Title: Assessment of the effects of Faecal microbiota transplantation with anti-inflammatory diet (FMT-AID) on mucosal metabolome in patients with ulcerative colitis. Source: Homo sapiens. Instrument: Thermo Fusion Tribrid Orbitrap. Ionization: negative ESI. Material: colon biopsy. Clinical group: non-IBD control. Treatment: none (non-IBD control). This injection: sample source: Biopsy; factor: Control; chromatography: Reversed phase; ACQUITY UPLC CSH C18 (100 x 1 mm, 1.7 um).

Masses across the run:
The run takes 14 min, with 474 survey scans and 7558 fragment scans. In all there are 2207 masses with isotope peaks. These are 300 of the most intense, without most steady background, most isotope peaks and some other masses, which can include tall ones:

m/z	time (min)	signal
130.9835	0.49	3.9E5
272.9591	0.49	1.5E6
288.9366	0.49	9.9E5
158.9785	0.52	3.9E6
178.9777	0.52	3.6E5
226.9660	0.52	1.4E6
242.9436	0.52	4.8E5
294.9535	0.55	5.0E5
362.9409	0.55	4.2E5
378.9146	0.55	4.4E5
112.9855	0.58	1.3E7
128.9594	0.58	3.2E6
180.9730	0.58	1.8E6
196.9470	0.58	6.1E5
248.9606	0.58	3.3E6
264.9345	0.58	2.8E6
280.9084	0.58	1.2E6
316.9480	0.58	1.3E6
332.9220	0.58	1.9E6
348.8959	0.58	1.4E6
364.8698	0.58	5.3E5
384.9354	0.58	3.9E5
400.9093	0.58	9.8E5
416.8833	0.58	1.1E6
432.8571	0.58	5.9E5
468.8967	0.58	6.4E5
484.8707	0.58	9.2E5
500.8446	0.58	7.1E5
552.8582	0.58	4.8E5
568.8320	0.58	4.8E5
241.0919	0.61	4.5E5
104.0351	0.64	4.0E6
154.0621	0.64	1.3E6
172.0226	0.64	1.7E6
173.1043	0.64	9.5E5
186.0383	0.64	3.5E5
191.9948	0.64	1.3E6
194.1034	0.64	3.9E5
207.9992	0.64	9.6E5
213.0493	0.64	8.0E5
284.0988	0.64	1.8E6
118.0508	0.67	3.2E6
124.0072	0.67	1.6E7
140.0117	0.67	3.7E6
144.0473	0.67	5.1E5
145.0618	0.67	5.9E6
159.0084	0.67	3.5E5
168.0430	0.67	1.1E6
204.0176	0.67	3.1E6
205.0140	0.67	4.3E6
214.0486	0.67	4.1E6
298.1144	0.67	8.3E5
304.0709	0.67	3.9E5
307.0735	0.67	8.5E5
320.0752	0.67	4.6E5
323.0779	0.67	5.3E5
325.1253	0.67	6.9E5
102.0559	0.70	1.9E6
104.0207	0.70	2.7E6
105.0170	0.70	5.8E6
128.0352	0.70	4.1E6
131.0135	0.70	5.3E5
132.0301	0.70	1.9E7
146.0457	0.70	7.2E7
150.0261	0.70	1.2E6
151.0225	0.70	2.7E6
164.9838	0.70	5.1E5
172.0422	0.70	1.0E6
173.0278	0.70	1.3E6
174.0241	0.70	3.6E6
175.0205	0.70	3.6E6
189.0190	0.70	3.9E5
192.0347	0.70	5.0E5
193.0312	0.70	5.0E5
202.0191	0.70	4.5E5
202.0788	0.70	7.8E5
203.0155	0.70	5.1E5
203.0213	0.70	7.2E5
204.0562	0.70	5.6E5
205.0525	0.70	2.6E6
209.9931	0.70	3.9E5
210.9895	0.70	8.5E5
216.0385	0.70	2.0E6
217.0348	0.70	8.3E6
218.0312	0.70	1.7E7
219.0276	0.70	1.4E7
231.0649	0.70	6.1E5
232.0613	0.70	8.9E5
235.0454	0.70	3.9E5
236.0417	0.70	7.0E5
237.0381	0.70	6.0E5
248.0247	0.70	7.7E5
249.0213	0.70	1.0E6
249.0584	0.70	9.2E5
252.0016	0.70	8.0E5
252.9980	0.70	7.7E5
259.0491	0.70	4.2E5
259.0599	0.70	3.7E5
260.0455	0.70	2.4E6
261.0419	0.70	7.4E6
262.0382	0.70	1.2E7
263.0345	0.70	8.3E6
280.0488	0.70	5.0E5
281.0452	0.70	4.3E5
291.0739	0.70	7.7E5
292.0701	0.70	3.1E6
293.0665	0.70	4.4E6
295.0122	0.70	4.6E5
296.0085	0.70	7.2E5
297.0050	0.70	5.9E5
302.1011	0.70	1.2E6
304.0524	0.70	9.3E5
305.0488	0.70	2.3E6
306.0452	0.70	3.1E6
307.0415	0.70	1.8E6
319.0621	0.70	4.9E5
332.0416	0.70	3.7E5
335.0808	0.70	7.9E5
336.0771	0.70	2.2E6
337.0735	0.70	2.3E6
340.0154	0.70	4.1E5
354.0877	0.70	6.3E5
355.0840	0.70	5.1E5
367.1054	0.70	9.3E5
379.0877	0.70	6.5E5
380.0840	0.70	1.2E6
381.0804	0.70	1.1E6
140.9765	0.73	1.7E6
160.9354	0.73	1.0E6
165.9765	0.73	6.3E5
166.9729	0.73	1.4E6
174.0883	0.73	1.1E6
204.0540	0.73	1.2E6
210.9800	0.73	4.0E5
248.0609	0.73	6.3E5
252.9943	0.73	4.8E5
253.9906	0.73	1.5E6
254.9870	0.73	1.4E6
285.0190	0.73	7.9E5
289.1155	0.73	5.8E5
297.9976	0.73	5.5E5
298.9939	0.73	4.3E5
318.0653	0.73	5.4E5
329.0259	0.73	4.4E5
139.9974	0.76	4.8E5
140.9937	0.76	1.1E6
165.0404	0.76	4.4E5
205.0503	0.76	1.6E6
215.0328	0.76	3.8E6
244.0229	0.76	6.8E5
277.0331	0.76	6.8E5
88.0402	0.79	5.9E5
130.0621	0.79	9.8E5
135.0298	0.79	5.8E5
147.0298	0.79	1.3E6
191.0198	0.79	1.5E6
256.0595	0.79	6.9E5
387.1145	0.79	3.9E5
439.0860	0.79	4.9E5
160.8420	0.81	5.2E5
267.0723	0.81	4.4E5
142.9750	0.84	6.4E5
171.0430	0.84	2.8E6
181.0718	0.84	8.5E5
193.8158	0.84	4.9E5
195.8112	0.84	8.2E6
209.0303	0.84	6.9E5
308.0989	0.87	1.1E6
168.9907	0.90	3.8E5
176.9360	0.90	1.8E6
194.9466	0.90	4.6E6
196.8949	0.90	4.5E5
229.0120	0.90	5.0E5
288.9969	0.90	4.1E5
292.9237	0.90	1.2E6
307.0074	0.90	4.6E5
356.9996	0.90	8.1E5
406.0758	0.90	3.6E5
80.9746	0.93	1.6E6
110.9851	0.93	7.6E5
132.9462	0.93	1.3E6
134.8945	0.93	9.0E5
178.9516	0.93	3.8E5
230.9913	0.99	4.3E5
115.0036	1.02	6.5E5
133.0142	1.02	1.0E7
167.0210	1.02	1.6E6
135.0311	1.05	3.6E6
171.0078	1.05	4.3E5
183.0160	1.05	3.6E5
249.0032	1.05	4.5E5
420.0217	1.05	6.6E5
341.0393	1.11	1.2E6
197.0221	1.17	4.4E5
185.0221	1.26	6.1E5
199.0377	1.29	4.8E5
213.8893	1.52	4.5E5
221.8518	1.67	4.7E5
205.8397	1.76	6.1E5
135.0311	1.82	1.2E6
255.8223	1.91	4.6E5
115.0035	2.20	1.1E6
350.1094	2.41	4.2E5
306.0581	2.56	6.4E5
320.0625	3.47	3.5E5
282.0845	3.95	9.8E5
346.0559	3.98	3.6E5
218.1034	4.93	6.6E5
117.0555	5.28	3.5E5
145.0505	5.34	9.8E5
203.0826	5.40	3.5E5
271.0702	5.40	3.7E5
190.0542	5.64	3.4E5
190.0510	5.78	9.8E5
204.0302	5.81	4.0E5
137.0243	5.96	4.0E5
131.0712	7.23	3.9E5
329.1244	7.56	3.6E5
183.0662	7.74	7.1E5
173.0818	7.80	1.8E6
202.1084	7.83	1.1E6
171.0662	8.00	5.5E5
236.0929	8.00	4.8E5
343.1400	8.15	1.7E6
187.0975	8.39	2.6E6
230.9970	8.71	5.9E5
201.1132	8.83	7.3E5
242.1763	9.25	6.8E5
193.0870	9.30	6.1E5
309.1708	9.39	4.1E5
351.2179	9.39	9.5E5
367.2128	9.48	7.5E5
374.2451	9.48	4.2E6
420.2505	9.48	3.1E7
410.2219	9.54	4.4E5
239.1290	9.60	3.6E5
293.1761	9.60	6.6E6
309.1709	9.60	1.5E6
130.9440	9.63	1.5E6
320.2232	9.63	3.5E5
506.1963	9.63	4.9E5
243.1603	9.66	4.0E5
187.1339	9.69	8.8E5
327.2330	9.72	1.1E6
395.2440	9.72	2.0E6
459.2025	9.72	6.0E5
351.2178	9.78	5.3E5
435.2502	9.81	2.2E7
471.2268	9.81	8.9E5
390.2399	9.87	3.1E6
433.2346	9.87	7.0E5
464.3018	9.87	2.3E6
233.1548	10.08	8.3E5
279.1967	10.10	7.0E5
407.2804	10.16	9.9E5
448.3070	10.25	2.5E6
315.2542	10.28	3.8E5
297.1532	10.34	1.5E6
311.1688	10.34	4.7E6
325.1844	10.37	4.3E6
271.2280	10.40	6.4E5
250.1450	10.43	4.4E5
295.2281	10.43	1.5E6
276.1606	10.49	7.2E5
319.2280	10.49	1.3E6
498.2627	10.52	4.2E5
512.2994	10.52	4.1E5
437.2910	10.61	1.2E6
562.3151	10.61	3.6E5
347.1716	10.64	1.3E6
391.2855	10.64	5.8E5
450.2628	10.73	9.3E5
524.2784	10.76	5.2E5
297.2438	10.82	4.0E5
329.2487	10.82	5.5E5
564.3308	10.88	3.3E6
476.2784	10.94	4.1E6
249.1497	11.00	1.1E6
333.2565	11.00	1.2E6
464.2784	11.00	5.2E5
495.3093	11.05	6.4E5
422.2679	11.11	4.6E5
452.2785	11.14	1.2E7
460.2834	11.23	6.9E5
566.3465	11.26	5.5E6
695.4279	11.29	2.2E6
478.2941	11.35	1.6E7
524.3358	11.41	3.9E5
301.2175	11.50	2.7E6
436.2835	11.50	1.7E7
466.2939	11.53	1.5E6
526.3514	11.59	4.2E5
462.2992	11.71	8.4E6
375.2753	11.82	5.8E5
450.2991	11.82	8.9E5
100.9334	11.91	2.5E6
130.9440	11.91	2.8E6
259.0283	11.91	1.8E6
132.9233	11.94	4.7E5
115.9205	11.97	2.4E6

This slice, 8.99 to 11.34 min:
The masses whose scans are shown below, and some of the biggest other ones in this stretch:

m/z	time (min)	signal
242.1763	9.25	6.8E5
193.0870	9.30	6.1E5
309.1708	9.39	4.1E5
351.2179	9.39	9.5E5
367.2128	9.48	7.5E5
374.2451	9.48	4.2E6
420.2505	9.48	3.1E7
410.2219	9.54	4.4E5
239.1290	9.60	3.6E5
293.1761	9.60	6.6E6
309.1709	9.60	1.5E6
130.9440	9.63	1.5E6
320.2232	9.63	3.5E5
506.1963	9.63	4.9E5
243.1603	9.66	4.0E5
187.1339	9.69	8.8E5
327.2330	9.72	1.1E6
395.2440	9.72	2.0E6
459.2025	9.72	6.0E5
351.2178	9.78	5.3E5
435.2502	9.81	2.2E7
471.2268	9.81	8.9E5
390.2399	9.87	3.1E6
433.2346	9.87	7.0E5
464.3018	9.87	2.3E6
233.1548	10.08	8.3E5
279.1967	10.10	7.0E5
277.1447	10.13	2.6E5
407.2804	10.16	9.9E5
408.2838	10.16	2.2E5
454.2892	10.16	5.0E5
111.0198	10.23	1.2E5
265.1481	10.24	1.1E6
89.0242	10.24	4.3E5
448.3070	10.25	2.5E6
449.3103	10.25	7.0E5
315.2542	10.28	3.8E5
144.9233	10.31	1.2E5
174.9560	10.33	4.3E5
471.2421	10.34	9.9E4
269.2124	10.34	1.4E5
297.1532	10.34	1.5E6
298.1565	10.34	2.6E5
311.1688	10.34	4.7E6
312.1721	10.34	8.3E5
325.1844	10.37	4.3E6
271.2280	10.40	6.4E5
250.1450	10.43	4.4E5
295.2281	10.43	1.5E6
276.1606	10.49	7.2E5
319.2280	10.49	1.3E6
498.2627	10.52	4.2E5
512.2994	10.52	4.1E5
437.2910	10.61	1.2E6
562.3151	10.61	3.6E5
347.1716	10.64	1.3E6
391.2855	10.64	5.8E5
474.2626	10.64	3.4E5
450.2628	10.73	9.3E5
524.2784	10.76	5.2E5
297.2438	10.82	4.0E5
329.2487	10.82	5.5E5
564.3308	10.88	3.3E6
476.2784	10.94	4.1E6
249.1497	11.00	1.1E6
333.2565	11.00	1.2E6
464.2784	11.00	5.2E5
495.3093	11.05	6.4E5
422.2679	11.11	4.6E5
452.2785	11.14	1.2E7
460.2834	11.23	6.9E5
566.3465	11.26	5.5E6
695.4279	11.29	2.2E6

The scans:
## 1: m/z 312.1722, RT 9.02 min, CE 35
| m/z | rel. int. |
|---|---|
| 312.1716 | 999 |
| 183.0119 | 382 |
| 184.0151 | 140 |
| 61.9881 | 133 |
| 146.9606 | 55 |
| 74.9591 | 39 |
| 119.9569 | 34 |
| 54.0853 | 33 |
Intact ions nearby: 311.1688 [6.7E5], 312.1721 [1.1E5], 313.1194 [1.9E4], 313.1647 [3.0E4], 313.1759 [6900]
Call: Ion formula C17H27O3S-; adduct and structure open. Estimated probability 0.98. Likely class: Benzene and substituted derivatives. The selected precursor is its M+1 isotope peak.

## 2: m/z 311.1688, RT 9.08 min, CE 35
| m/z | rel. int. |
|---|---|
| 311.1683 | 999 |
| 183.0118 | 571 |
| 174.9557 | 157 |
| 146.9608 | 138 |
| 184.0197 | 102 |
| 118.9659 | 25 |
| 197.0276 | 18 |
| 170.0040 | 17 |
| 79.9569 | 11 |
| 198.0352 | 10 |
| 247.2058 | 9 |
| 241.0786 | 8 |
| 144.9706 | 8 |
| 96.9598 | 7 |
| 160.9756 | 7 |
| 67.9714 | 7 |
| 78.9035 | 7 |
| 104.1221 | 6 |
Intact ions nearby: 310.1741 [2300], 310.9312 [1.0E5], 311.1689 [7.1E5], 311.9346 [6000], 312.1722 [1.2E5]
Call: C17H27O3S-; most likely C17H28O3S as [M-H]-. No structure assigned. Estimated probability 1.00. Likely class: Benzene and substituted derivatives.
Candidates for C17H28O3S [M-H]-, with the chance of each: 12% 4-undecan-3-ylbenzenesulfonic acid, CCCCCCCCC(CC)c1ccc(S(=O)(=O)O)cc1; 11% 4-undecan-6-ylbenzenesulfonic acid, CCCCCC(CCCCC)c1ccc(S(=O)(=O)O)cc1; 6% 4-undecan-2-ylbenzenesulfonic acid, CCCCCCCCCC(C)c1ccc(S(=O)(=O)O)cc1; 5% C11-LAS, CCCCCCC(CCCC)c1ccc(S(=O)(=O)O)cc1; 66% something else
Peak assignments: m/z 183.0118 C8H7O3S-; m/z 184.0197 C8H8O3S-•; m/z 311.1683 C17H27O3S- (precursor)

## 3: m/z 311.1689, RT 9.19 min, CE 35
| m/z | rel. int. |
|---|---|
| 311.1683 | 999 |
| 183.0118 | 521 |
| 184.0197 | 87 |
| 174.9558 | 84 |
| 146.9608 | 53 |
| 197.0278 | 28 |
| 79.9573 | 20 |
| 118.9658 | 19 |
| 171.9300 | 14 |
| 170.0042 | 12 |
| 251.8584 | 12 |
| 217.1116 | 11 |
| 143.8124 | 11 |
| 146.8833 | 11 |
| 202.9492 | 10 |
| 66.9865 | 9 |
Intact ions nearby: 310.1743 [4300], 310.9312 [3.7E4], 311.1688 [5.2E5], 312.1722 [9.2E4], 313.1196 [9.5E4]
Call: C17H27O3S-; most likely C17H28O3S as [M-H]-. No structure assigned. Estimated probability 0.99. Likely class: Benzene and substituted derivatives.
Candidates for C17H28O3S [M-H]-, with the chance of each: 12% 4-undecan-3-ylbenzenesulfonic acid, CCCCCCCCC(CC)c1ccc(S(=O)(=O)O)cc1; 11% 4-undecan-6-ylbenzenesulfonic acid, CCCCCC(CCCCC)c1ccc(S(=O)(=O)O)cc1; 6% 4-undecan-2-ylbenzenesulfonic acid, CCCCCCCCCC(C)c1ccc(S(=O)(=O)O)cc1; 5% C11-LAS, CCCCCCC(CCCC)c1ccc(S(=O)(=O)O)cc1; 66% something else
Peak assignments: m/z 183.0118 C8H7O3S-; m/z 184.0197 C8H8O3S-•; m/z 197.0278 C9H9O3S-; m/z 311.1683 C17H27O3S- (precursor)

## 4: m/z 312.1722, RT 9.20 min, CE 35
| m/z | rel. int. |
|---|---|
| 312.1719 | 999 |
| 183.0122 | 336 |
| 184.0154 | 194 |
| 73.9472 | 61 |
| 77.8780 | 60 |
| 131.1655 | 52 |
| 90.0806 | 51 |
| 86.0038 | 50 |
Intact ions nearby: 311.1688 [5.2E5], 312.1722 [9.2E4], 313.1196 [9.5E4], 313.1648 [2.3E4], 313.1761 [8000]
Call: Ion formula C17H27O3S-; adduct and structure open. The selected precursor is its M+1 isotope peak.

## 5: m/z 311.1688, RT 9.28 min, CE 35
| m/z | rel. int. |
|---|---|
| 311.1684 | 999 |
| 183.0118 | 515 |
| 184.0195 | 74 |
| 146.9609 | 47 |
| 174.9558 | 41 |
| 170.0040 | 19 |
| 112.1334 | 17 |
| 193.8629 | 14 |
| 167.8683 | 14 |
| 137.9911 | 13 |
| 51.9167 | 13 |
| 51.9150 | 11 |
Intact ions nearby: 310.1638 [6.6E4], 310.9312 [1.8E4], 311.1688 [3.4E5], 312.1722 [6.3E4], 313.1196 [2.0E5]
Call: C17H27O3S-; most likely C17H28O3S as [M-H]-. No structure assigned. Estimated probability 0.97. Likely class: Benzene and substituted derivatives.
Candidates for C17H28O3S [M-H]-, with the chance of each: 12% 4-undecan-3-ylbenzenesulfonic acid, CCCCCCCCC(CC)c1ccc(S(=O)(=O)O)cc1; 11% 4-undecan-6-ylbenzenesulfonic acid, CCCCCC(CCCCC)c1ccc(S(=O)(=O)O)cc1; 6% 4-undecan-2-ylbenzenesulfonic acid, CCCCCCCCCC(C)c1ccc(S(=O)(=O)O)cc1; 5% C11-LAS, CCCCCCC(CCCC)c1ccc(S(=O)(=O)O)cc1; 66% something else
Peak assignments: m/z 183.0118 C8H7O3S-; m/z 184.0195 C8H8O3S-•; m/z 311.1684 C17H27O3S- (precursor)

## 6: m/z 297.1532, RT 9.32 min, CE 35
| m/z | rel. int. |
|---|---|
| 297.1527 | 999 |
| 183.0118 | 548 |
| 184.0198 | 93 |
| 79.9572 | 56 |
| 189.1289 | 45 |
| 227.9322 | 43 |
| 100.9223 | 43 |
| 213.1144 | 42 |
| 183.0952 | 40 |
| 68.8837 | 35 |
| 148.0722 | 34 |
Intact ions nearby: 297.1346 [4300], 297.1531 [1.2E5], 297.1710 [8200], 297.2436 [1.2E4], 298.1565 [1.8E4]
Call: C16H25O3S-; most likely C16H26O3S as [M-H]-. No structure assigned. Estimated probability 0.96. Likely class: Benzene and substituted derivatives.
Candidates for C16H26O3S [M-H]-, with the chance of each: 4% 4-decan-3-ylbenzenesulfonic acid, CCCCCCCC(CC)c1ccc(S(=O)(=O)O)cc1; 4% C10-LAS, CCCCCCC(CCC)c1ccc(S(=O)(=O)O)cc1; 3% 4-decan-2-ylbenzenesulfonic acid, CCCCCCCCC(C)c1ccc(S(=O)(=O)O)cc1; 89% something else
Peak assignments: m/z 183.0118 C8H7O3S-; m/z 184.0198 C8H8O3S-•; m/z 189.1289 C13H17O-; m/z 297.1527 C16H25O3S- (precursor)

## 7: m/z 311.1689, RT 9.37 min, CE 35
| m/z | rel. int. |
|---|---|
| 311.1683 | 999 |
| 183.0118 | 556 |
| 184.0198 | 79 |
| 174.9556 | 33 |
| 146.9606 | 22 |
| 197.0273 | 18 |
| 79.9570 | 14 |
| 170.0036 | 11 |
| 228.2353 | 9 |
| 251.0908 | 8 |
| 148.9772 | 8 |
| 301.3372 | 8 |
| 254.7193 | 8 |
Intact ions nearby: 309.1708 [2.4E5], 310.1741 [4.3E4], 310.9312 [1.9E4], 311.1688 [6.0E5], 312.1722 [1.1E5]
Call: C17H27O3S-; most likely C17H28O3S as [M-H]-. No structure assigned. Estimated probability 0.98. Likely class: Benzene and substituted derivatives.
Candidates for C17H28O3S [M-H]-, with the chance of each: 13% 4-undecan-3-ylbenzenesulfonic acid, CCCCCCCCC(CC)c1ccc(S(=O)(=O)O)cc1; 11% 4-undecan-6-ylbenzenesulfonic acid, CCCCCC(CCCCC)c1ccc(S(=O)(=O)O)cc1; 7% C11-LAS, CCCCCCC(CCCC)c1ccc(S(=O)(=O)O)cc1; 7% 4-undecan-2-ylbenzenesulfonic acid, CCCCCCCCCC(C)c1ccc(S(=O)(=O)O)cc1; 62% something else
Peak assignments: m/z 183.0118 C8H7O3S-; m/z 184.0198 C8H8O3S-•; m/z 311.1683 C17H27O3S- (precursor)

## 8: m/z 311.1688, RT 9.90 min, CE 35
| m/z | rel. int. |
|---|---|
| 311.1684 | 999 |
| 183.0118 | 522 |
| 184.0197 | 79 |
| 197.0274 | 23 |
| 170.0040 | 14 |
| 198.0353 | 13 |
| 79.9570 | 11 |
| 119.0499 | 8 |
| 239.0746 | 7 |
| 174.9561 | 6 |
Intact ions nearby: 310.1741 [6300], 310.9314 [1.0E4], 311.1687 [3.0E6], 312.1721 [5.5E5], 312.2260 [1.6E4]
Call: Ion formula C17H27O3S-; adduct and structure open. Estimated probability 1.00. Likely class: Benzene and substituted derivatives.
Peak assignments: m/z 183.0118 C8H7O3S-; m/z 184.0197 C8H8O3S-•; m/z 197.0274 C9H9O3S-; m/z 311.1684 C17H27O3S- (precursor)

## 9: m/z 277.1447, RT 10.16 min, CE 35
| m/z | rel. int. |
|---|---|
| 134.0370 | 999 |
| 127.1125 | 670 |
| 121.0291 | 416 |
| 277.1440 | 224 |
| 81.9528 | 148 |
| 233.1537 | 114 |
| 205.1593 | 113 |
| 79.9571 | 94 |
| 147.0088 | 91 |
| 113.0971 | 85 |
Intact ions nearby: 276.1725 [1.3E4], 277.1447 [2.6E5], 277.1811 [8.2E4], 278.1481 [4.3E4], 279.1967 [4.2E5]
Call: C16H21O4-; most likely C16H22O4 as [M-H]-. No structure assigned. Estimated probability 0.98. Likely class: Benzene and substituted derivatives.
Peak assignments: m/z 113.0971 C7H13O-; m/z 121.0291 C7H5O2-; m/z 127.1125 C8H15O-; m/z 134.0370 C8H6O2-•; m/z 205.1593 C14H21O- (loss of C2O3); m/z 233.1537 C15H21O2- (loss of CO2); m/z 277.1440 C16H21O4- (precursor)

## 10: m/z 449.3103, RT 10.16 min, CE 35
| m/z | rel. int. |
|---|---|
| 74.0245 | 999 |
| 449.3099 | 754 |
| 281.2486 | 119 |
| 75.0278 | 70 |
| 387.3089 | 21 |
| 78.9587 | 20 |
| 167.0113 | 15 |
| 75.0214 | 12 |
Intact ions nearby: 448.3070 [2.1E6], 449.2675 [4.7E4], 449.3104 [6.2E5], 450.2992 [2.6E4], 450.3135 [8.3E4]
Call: Likely Glycoursodeoxycholic acid, CC(CCC(=O)NCC(=O)O)C1CCC2C3C(O)CC4CC(O)CCC4(C)C3CCC12C or a close isomer (C26H43NO5, [M-H]-). Estimated probability 0.88. Likely class: Steroids and steroid derivatives. The selected precursor is its M+1 isotope peak.

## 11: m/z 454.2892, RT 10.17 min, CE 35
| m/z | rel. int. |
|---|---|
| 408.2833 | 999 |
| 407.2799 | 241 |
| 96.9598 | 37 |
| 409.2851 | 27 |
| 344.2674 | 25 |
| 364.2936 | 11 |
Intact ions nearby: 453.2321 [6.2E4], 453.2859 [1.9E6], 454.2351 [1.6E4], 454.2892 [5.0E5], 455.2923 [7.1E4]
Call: Ion formula C25H41O7-; adduct and structure open. The selected precursor is its M+1 isotope peak.

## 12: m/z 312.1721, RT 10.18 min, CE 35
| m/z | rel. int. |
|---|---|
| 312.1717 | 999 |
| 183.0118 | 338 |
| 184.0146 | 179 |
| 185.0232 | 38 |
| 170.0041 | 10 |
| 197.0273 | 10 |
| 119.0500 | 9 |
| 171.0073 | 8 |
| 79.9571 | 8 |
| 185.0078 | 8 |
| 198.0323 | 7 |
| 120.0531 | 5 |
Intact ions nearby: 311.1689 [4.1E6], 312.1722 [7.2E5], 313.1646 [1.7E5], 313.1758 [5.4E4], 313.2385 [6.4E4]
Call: C17H27O3S-; most likely C17H28O3S as [M-H]-. No structure assigned. Estimated probability 0.93. Likely class: Benzene and substituted derivatives. The selected precursor is its M+1 isotope peak.

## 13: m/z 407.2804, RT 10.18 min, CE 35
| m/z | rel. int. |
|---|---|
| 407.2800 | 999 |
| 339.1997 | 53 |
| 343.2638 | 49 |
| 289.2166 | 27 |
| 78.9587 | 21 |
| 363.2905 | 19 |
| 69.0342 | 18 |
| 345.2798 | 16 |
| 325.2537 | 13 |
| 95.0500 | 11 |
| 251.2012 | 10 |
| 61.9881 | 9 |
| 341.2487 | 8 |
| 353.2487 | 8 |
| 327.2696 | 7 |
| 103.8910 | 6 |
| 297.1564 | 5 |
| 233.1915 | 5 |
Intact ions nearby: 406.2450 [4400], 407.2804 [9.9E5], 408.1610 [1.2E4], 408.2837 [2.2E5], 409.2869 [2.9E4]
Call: Ion formula C24H39O5-; adduct and structure open. Estimated probability 1.00. Likely class: Steroids and steroid derivatives.
Peak assignments: m/z 69.0342 C4H5O-; m/z 95.0500 C6H7O-; m/z 233.1915 C16H25O-; m/z 251.2012 C16H27O2-; m/z 289.2166 C19H29O2-; m/z 325.2537 C23H33O-; m/z 341.2487 C23H33O2-; m/z 343.2638 C23H35O2- (loss of CH2O2 + H2O); m/z 345.2798 C23H37O2- (loss of CH2O3); m/z 353.2487 C24H33O2- (loss of 3 H2O); m/z 363.2905 C23H39O3- (loss of CO2); m/z 407.2800 C24H39O5- (precursor)

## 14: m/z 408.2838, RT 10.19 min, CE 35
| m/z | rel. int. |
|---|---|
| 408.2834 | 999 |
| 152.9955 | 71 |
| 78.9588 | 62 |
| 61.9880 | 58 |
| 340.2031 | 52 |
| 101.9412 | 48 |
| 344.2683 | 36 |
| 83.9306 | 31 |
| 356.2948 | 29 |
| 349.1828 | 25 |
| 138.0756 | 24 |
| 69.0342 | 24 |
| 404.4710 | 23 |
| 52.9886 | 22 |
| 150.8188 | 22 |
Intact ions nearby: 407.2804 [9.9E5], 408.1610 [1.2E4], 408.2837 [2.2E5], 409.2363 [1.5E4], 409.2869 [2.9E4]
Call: Ion formula C24H39O5-; adduct and structure open. The selected precursor is its M+1 isotope peak.

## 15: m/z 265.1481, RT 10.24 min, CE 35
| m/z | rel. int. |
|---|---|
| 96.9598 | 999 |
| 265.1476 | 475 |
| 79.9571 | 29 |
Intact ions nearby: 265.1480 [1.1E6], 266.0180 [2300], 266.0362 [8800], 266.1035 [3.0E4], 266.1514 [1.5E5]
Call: Likely Dodecyl sulfate, CCCCCCCCCCCCOS(=O)(=O)O or a close isomer (C12H26O4S, [M-H]-). Estimated probability 0.71. Likely class: Organic sulfuric acids and derivatives.
Peak assignments: m/z 96.9598 HO4S-; m/z 265.1476 C12H25O4S- (precursor)

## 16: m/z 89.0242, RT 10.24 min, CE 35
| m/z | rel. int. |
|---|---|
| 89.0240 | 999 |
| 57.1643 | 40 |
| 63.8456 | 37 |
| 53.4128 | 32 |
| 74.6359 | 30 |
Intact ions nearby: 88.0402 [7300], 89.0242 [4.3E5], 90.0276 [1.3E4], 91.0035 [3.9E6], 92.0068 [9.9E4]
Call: Ion formula C3H5O3-; adduct and structure open. This scan alone may not settle the call.

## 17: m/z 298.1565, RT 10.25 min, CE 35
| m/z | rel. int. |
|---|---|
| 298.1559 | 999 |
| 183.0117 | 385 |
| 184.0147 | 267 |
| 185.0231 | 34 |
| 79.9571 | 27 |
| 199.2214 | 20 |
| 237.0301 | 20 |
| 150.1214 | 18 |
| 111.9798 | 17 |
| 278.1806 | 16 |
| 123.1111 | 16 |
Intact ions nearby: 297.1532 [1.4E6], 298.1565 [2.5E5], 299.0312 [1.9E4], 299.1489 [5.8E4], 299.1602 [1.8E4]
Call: C16H25O3S-; most likely C16H26O3S as [M-H]-. No structure assigned. Estimated probability 0.93. Likely class: Benzene and substituted derivatives. The selected precursor is its M+1 isotope peak.

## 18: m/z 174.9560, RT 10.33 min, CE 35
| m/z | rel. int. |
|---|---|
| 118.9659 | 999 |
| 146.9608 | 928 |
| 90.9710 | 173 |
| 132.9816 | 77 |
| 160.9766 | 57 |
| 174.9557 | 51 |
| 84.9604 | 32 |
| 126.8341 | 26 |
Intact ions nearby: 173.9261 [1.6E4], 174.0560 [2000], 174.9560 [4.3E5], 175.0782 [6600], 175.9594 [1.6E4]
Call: Probably not a sample metabolite as such: calcium adduct ion, CaC3H3O6-. Estimated probability 0.89.

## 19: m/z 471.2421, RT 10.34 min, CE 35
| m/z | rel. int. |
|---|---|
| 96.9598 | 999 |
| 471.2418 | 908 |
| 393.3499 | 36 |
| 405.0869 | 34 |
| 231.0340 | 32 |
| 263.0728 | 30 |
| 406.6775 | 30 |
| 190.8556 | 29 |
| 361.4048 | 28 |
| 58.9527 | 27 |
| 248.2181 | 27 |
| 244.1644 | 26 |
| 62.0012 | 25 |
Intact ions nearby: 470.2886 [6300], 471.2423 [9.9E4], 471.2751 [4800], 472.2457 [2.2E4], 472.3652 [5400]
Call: Best ion formula, uncertain: C24H39O7S-. Estimated probability 0.51. Likely class: Steroids and steroid derivatives.
Candidates for C24H40O7S [M-H]-, with the chance of each: 12% Ursodeoxycholic acid 3-sulfate, CC(CCC(=O)O)C1CCC2C3C(O)CC4CC(OS(=O)(=O)O)CCC4(C)C3CCC12C; 5% Chenodeoxycholic acid sulfate, CC(CCC(=O)O)C1CCC2C3C(OS(=O)(=O)O)CC4CC(O)CCC4(C)C3CCC12C; 83% something else
Peak assignments: m/z 96.9598 HO4S-; m/z 471.2418 C24H39O7S- (precursor)

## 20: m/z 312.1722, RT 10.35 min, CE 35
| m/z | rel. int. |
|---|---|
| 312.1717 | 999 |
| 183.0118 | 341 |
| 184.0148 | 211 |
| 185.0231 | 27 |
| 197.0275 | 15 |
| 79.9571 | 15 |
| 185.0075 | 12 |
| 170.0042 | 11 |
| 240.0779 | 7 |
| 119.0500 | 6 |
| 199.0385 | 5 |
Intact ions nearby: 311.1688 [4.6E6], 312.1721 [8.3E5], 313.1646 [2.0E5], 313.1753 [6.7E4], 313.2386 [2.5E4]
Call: C17H27O3S-; most likely C17H28O3S as [M-H]-. No structure assigned. Estimated probability 0.93. Likely class: Benzene and substituted derivatives. The selected precursor is its M+1 isotope peak.

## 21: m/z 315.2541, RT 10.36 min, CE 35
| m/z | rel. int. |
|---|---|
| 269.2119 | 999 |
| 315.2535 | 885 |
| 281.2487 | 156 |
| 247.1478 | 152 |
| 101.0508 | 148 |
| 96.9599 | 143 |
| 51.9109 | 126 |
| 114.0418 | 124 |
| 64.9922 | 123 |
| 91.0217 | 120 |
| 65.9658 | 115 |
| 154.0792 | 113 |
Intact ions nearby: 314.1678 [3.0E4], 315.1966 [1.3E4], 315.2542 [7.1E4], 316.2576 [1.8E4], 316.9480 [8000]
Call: Best ion formula, uncertain: C18H35O4-. Possibly formed in the source.

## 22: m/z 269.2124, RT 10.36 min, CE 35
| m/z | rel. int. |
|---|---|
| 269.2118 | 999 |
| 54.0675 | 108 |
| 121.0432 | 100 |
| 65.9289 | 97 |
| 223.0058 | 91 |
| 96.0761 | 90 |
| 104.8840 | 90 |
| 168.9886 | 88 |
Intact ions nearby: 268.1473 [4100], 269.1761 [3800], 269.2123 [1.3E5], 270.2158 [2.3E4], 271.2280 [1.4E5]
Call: Best ion formula, uncertain: C16H29O3-. This scan alone may not settle the call.

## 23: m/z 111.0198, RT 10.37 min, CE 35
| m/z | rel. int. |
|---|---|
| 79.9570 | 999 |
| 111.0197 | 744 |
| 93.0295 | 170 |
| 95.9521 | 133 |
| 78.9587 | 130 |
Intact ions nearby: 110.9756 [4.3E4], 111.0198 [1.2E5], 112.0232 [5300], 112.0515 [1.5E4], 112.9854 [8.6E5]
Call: Reads as inorganic or metal-containing ion. Estimated probability 0.80.

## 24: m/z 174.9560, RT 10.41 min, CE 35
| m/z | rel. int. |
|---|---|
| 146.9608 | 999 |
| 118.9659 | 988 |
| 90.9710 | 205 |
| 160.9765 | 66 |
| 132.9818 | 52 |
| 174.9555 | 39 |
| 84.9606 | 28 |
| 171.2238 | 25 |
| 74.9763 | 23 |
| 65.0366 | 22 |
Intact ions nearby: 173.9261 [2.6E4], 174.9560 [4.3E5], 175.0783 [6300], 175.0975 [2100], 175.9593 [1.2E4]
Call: Probably not a sample metabolite as such: calcium adduct ion, CaC3H3O6-. Estimated probability 0.89.

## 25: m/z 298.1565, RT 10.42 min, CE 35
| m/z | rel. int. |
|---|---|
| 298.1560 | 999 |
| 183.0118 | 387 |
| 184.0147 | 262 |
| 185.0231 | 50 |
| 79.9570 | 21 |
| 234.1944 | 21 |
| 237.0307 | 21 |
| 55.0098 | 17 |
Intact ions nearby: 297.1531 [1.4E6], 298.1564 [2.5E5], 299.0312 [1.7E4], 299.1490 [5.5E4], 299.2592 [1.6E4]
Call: C16H25O3S-; most likely C16H26O3S as [M-H]-. No structure assigned. Estimated probability 0.93. Likely class: Benzene and substituted derivatives. The selected precursor is its M+1 isotope peak.

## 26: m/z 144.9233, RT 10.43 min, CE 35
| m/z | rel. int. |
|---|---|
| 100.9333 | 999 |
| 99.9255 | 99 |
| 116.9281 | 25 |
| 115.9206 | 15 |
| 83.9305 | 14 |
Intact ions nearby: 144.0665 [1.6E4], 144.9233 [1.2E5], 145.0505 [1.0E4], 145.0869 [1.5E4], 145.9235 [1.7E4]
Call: Reads as inorganic or metal-containing ion. Estimated probability 0.80.

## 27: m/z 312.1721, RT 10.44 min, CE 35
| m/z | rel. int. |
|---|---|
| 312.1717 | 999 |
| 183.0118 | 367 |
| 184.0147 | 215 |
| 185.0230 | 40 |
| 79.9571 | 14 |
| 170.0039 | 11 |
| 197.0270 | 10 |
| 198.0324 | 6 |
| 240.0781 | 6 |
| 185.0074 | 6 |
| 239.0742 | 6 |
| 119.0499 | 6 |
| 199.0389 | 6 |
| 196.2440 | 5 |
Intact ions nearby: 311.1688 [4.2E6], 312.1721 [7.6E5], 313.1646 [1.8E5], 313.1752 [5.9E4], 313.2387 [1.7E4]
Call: C17H27O3S-; most likely C17H28O3S as [M-H]-. No structure assigned. Estimated probability 0.93. Likely class: Benzene and substituted derivatives. The selected precursor is its M+1 isotope peak.

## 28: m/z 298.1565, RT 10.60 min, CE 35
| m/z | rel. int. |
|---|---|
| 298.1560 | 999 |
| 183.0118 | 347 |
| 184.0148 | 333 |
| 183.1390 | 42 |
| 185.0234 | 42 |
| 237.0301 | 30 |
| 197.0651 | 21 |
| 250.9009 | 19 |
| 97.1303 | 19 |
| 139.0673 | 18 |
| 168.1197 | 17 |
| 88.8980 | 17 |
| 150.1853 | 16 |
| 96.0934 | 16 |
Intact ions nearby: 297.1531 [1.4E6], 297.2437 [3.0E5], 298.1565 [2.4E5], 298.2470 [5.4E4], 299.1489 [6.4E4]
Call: C16H25O3S-; most likely C16H26O3S as [M-H]-. No structure assigned. Estimated probability 0.93. Likely class: Benzene and substituted derivatives. The selected precursor is its M+1 isotope peak.

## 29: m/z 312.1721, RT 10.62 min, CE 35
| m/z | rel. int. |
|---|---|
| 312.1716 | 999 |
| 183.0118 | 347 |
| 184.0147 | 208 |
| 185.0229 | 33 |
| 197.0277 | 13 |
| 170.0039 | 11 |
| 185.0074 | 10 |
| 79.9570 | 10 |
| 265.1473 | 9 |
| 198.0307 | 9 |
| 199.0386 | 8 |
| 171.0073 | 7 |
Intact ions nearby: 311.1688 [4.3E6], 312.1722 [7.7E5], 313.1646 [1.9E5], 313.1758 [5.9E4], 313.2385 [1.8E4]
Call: C17H27O3S-; most likely C17H28O3S as [M-H]-. No structure assigned. Estimated probability 0.93. Likely class: Benzene and substituted derivatives. The selected precursor is its M+1 isotope peak.

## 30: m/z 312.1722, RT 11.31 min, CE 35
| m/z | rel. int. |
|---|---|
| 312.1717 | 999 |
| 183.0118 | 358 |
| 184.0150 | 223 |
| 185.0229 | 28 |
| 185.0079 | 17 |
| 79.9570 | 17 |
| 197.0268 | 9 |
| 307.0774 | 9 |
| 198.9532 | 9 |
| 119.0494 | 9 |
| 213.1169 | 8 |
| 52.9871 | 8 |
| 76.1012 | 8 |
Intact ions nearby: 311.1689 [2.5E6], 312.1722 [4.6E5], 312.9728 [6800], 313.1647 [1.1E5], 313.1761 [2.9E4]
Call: C17H27O3S-; most likely C17H28O3S as [M-H]-. No structure assigned. Estimated probability 0.93. Likely class: Benzene and substituted derivatives. The selected precursor is its M+1 isotope peak.

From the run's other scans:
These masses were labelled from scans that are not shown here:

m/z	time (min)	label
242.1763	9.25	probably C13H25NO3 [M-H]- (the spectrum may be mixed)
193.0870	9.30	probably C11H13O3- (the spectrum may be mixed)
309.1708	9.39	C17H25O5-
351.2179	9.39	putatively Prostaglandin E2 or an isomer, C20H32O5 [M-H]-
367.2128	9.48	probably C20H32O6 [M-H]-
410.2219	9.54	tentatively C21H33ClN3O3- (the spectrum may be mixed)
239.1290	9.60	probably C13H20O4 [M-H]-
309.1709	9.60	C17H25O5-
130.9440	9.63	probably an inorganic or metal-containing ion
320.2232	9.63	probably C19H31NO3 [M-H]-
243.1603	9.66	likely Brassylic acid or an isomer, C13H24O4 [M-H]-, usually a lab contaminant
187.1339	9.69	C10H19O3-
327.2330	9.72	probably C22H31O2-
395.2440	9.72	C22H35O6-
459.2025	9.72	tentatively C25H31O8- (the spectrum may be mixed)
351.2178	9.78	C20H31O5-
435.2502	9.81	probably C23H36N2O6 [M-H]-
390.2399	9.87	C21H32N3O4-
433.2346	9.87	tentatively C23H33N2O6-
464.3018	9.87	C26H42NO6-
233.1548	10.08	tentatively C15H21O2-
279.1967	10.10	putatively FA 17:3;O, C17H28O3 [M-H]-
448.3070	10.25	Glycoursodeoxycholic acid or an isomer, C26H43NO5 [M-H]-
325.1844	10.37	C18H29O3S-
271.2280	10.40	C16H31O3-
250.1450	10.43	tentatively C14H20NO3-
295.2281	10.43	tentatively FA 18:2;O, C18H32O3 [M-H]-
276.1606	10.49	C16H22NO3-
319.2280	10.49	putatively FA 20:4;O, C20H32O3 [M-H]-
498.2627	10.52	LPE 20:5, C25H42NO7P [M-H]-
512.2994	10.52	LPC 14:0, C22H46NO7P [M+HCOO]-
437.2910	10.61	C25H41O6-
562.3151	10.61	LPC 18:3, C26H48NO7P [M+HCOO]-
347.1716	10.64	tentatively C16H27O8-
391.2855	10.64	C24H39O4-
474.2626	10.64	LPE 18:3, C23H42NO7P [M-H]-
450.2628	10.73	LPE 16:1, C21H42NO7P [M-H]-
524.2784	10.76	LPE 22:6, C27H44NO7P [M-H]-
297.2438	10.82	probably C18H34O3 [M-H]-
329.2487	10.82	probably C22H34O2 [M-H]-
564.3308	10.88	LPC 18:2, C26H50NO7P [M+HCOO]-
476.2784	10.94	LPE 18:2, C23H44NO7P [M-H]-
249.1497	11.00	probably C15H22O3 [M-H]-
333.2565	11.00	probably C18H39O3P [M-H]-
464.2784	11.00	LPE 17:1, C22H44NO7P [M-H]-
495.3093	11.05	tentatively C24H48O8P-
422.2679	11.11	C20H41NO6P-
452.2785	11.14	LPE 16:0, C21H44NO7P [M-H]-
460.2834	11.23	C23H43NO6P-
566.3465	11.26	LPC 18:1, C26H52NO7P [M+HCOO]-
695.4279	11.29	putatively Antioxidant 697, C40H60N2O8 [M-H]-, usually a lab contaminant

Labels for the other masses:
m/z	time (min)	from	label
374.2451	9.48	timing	probably [M-H]- of the molecule that gives 410.2219 (tentatively C21H33N3O3)
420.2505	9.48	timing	probably [M+HCOO]- of the molecule that gives 410.2219 (tentatively C21H33N3O3)
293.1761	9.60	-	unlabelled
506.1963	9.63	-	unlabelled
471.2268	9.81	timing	probably [M+Cl]- of the molecule that gives 435.2502 (C23H36N2O6)
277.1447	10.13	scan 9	probably C16H22O4 [M-H]-
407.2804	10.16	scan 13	C24H39O5-
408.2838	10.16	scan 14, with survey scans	probably an isotope peak of 407.2804
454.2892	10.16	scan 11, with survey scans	probably an isotope peak of 453.2859
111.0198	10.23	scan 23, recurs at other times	probably an inorganic or metal-containing ion (perhaps background, or a peak's tail)
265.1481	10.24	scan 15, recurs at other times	likely Dodecyl sulfate or an isomer, C12H26O4S [M-H]-, usually a lab contaminant (perhaps background, or a peak's tail)
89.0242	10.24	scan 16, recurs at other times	probably C3H5O3- (perhaps background, or a peak's tail)
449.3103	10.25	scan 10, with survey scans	probably an isotope peak of 448.3070
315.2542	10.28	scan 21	tentatively C18H35O4-
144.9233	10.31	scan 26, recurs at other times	probably an inorganic or metal-containing ion (perhaps background, or a peak's tail)
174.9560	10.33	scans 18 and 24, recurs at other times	probably a calcium adduct ion (perhaps background, or a peak's tail)
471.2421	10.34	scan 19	tentatively C24H39O7S-
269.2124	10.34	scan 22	tentatively C16H29O3-
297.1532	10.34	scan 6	probably C16H26O3S [M-H]-
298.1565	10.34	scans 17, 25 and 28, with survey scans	probably an isotope peak of 297.1532
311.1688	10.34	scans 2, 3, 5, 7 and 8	probably C17H28O3S [M-H]-
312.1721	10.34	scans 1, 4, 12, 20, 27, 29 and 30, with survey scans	probably an isotope peak of 311.1688

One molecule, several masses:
- At 9.54 min, 3 masses probably come from one molecule, C21H33N3O3: 410.2219 [M+Cl]-, 374.2451 [M-H]- and 420.2505 [M+HCOO]-.
- At 9.81 min, 2 masses probably come from one molecule, C23H36N2O6: 435.2502 [M-H]- and 471.2268 [M+Cl]-.